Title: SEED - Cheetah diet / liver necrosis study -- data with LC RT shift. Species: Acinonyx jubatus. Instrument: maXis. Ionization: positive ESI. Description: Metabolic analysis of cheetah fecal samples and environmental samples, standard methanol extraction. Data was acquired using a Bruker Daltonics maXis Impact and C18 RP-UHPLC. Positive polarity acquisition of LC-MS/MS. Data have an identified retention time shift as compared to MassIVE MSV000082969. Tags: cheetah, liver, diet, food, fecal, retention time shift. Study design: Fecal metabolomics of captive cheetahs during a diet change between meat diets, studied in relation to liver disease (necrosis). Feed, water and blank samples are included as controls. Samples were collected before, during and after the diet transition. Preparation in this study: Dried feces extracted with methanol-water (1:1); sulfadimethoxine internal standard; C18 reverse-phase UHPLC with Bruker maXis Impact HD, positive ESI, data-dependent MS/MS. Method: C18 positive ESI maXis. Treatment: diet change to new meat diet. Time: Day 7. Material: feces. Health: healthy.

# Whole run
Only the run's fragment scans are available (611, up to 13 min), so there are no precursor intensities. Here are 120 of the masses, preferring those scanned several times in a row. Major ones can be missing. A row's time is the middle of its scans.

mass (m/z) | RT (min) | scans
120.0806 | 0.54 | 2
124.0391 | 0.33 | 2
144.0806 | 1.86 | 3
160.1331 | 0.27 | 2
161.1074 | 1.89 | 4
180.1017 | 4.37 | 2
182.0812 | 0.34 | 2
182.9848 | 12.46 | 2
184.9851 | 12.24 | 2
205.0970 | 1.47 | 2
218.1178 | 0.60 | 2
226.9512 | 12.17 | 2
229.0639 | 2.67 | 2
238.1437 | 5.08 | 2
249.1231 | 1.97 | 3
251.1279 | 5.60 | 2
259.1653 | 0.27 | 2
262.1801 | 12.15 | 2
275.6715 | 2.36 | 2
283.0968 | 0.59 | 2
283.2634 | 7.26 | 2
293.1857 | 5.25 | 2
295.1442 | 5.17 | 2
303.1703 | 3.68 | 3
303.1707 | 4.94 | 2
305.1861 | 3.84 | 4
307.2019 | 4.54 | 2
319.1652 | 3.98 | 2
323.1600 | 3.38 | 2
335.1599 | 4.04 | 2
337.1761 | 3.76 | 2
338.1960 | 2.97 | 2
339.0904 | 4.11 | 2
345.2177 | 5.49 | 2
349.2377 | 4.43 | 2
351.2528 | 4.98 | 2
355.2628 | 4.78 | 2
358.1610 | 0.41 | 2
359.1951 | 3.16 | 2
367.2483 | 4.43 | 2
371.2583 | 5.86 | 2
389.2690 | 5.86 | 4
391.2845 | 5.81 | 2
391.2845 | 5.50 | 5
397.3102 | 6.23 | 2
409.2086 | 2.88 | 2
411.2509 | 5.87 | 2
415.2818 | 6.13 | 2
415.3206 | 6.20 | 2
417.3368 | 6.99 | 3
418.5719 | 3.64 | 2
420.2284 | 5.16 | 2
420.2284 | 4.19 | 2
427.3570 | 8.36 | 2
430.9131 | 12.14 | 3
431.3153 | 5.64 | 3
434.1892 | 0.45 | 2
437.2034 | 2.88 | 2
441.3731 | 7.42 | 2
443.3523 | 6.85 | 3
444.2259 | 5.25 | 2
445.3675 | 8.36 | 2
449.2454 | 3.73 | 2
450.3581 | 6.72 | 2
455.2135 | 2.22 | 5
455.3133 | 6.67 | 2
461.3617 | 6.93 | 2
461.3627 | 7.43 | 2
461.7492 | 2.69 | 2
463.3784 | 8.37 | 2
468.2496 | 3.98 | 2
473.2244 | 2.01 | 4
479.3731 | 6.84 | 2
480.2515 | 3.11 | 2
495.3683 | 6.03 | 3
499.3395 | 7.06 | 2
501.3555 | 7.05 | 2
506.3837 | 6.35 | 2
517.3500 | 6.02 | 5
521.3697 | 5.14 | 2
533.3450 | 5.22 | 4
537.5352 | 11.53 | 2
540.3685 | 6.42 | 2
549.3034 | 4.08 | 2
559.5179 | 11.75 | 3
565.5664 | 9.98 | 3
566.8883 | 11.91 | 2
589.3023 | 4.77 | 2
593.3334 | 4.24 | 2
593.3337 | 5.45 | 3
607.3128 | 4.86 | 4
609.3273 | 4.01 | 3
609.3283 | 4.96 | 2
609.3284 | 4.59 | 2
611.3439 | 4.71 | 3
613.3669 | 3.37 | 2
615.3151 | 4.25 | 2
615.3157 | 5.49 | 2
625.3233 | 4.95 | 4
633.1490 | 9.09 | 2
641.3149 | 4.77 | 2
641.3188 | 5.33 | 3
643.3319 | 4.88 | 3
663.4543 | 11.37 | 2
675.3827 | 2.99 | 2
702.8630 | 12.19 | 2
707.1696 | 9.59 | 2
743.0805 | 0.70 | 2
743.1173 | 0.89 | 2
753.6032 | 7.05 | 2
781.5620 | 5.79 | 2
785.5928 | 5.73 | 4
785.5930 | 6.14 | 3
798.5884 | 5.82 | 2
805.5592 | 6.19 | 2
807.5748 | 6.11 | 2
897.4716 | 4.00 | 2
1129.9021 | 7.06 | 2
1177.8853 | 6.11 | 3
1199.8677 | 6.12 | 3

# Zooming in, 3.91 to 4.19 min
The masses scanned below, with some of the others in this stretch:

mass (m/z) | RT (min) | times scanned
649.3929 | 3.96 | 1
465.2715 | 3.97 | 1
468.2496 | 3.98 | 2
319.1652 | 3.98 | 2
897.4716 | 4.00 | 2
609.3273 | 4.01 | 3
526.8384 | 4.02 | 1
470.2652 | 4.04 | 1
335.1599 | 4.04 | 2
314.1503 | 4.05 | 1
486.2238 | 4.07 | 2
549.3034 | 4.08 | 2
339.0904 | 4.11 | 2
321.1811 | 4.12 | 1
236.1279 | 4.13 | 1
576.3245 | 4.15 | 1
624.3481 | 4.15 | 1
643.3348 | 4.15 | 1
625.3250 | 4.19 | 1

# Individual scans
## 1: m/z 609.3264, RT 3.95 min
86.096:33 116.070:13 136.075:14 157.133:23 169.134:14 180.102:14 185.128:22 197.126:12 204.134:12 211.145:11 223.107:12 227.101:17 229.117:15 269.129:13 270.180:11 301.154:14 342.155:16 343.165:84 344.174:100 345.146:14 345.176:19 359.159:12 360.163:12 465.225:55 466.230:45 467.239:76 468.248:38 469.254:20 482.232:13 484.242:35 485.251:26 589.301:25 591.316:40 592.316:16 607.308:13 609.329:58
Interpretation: C33H45N4O7+; most likely C33H44N4O7 as [M+H]+. No structure assigned. (p = 0.89). Likely class: Tetrapyrroles and derivatives. This scan alone may not settle the call.
Peaks: 86.096: C5H12N+; 116.070: C5H10NO2+; 136.075: C8H10NO+; 157.133: C8H17N2O+; 169.134: C9H17N2O+; 180.102: C10H14NO2+; 185.128: C9H17N2O2+; 204.134: C8H18N3O3+; 223.107: C11H15N2O3+; 270.180: C13H24N3O3+; 301.154: C17H21N2O3+; 342.155: C16H24NO7+; 343.165: C19H23N2O4+; 344.174: C19H24N2O4+•; 345.146: C21H19N3O2+•; 360.163: C14H24N4O7+•; 465.225: C26H31N3O5+•; 468.248: C26H34N3O5+; 482.232: C31H32NO4+; 485.251: C26H35N3O6+•; 591.316: C33H43N4O6+ (loss of H2O); 609.329: C33H45N4O7+ (precursor)

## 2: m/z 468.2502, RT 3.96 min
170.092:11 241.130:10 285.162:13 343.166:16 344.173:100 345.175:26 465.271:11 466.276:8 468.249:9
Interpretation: Ion formula probably C26H34N3O5+. May be an in-source fragment. (p = 0.90).
Peaks: 170.092: C7H12N3O2+; 343.166: C19H23N2O4+; 344.173: C19H24N2O4+•; 468.249: C26H34N3O5+ (precursor)

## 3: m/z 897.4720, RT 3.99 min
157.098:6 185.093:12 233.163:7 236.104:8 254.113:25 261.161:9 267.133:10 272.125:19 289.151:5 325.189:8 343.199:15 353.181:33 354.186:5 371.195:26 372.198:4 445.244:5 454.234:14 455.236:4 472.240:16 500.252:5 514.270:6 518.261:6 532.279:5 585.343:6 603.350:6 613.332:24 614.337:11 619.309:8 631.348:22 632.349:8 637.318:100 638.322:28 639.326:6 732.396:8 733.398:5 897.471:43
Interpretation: Ion formula probably C44H65N8O12+. (p = 0.69).
Peaks: 157.098: C7H13N2O2+; 254.113: C11H16N3O4+; 267.133: C13H19N2O4+; 272.125: C12H14N7O+; 325.189: C16H21N8+; 343.199: C16H23N8O+; 532.279: C31H38N3O5+; 637.318: C29H45N6O10+; 897.471: C44H65N8O12+ (precursor)

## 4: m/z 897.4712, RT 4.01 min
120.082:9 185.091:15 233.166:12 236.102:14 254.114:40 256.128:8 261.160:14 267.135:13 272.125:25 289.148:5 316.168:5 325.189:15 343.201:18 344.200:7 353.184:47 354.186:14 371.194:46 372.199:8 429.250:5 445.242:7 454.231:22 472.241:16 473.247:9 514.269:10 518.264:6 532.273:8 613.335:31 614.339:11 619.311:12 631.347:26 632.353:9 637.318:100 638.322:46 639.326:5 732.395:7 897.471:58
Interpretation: Ion formula probably C44H65N8O12+. (p = 0.69).
Peaks: 233.166: C14H21N2O+; 236.102: C11H14N3O3+; 256.128: C11H18N3O4+; 261.160: C15H21N2O2+; 267.135: C14H15N6+; 272.125: C12H14N7O+; 325.189: C16H21N8+; 343.201: C20H27N2O3+; 344.200: C24H26NO+; 353.184: C17H21N8O+; 445.242: C22H37O9+; 514.269: C31H36N3O4+; 518.264: C30H36N3O5+; 532.273: C21H38N7O9+; 637.318: C29H45N6O10+; 897.471: C44H65N8O12+ (precursor)

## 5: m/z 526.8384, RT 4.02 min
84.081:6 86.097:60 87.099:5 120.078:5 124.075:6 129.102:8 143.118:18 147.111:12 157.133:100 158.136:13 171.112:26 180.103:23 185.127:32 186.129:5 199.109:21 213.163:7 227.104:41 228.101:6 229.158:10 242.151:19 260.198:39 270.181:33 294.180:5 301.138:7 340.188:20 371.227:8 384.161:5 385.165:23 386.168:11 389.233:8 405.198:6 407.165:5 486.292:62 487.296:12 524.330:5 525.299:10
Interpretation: Small ions: 157.133 C8H17N2O+, 143.118 C7H15N2O+, 129.102 C6H13N2O+, 86.097 C5H12N+. Often a marker: 86.097 (leucine or isoleucine immonium); isomers are possible. No formula scored well. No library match.

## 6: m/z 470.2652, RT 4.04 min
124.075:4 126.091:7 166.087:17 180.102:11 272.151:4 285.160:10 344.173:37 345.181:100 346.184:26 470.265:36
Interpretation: Small ions: 166.087 C9H12NO2+, 126.091 C7H12NO+. Formula candidates: C26H36N3O5+ 0.41. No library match.

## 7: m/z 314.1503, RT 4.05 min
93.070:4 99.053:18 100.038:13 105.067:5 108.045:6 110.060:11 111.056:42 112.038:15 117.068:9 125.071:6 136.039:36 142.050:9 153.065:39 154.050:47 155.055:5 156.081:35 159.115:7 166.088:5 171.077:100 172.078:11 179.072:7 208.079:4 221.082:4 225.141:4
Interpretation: Ion formula probably C17H20N3O3+. (p = 0.67).
Peaks: 93.070: C7H9+; 108.045: C6H6NO+; 110.060: C6H8NO+; 111.056: C5H7N2O+; 125.071: C6H9N2O+; 136.039: C7H6NO2+; 142.050: C6H8NO3+; 153.065: C7H9N2O2+; 154.050: C7H8NO3+; 156.081: C11H10N+; 171.077: C7H11N2O3+

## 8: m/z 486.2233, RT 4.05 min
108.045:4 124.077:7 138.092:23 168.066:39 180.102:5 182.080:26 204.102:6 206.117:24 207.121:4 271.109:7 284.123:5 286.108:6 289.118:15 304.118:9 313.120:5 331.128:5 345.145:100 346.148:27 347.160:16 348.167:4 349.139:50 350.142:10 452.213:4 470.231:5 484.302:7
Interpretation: Small ions: 168.066 C8H10NO3+, 138.092 C8H12NO+. No formula scored well. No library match.

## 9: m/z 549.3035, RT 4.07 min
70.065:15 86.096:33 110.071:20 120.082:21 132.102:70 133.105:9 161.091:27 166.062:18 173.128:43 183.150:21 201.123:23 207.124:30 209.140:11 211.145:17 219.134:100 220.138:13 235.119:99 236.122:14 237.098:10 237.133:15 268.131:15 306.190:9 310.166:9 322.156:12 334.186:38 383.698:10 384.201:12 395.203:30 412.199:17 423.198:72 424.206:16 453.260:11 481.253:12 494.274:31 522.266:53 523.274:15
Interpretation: Small ions: 173.128 C8H17N2O2+, 161.091 C6H13N2O3+, 132.102 C6H14NO2+, 110.071 C5H8N3+, 86.096 C5H12N+, 70.065 C4H8N+. Often a marker: 110.071 (histidine immonium), 86.096 (leucine or isoleucine immonium), 70.065 (proline immonium); isomers are possible. Formula candidates: C26H41N6O7+ 0.09. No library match.

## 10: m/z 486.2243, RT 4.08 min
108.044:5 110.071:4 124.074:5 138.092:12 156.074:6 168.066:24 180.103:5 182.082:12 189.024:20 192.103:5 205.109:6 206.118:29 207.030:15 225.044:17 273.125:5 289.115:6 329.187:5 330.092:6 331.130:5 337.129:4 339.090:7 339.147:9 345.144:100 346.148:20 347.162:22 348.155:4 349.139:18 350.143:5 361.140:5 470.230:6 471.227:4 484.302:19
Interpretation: Small ions: 138.092 C8H12NO+, 108.044 C6H6NO+. No formula scored well. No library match.

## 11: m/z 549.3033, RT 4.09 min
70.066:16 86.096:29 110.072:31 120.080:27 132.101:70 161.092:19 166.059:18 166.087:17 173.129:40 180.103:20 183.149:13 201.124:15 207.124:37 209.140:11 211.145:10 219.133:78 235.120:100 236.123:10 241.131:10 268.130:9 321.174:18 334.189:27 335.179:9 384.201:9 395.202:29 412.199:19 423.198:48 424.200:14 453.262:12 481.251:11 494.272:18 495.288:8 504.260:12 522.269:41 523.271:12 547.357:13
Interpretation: Small ions: 173.129 C8H17N2O2+, 161.092 C6H13N2O3+, 120.080 C8H10N+, 86.096 C5H12N+. Often a marker: 120.080 (phenylalanine immonium), 86.096 (leucine or isoleucine immonium); isomers are possible. No formula scored well. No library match.

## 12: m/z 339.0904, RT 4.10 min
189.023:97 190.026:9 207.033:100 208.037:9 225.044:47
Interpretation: Reads as siloxane background ion. (p = 0.95)

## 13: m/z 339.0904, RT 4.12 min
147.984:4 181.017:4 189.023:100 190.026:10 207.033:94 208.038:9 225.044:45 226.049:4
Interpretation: Reads as siloxane background ion. (p = 0.95)

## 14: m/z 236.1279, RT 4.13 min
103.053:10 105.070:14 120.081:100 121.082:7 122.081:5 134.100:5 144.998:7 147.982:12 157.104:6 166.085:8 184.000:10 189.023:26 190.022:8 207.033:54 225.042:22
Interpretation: Ion formula probably C13H18NO3+. This spectrum alone may not be enough to confirm it. Much of the strong signal is not assigned to this ion.

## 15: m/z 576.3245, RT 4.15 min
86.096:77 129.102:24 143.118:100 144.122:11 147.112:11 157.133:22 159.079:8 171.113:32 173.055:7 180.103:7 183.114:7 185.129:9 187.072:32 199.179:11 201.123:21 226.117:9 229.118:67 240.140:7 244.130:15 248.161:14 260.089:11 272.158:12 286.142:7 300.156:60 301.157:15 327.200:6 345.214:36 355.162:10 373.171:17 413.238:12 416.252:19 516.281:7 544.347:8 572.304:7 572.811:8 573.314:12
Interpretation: Small ions: 173.055 C6H9N2O4+, 171.113 C8H15N2O2+, 147.112 C6H15N2O2+, 143.118 C7H15N2O+, 86.096 C5H12N+. Often a marker: 86.096 (leucine or isoleucine immonium); isomers are possible. Formula candidates: C25H46N5O10+ 0.18. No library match.

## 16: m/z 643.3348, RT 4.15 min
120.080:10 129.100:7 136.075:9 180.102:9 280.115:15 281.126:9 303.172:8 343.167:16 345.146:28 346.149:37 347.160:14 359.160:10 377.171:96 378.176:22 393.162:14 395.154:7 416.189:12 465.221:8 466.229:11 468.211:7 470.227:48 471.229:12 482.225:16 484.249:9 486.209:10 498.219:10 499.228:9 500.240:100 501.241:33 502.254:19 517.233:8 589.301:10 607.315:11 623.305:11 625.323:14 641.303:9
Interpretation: Neutral losses: H2O to 625.323, 2 H2O to 607.315, 3 H2O to 589.301. Small ions: 120.080 C8H10N+. No formula scored well. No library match.

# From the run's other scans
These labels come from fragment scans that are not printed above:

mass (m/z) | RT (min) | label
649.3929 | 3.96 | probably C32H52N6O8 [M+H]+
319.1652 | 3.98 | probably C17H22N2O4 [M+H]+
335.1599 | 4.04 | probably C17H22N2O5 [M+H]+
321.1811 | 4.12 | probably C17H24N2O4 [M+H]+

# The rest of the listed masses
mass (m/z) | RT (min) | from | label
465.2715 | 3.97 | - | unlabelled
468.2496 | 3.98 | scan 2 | tentatively C26H34N3O5+
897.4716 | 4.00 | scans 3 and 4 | tentatively C44H65N8O12+
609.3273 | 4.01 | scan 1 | probably C33H44N4O7 [M+H]+
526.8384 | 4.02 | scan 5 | unlabelled
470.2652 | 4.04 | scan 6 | unlabelled
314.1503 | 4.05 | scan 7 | tentatively C17H20N3O3+
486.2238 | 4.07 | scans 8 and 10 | unlabelled
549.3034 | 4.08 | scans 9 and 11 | unlabelled
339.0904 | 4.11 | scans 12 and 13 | probably a siloxane background ion
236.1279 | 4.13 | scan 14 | tentatively C13H18NO3+ (the spectrum may be mixed)
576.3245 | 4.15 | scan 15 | unlabelled
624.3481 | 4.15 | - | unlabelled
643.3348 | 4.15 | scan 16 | unlabelled
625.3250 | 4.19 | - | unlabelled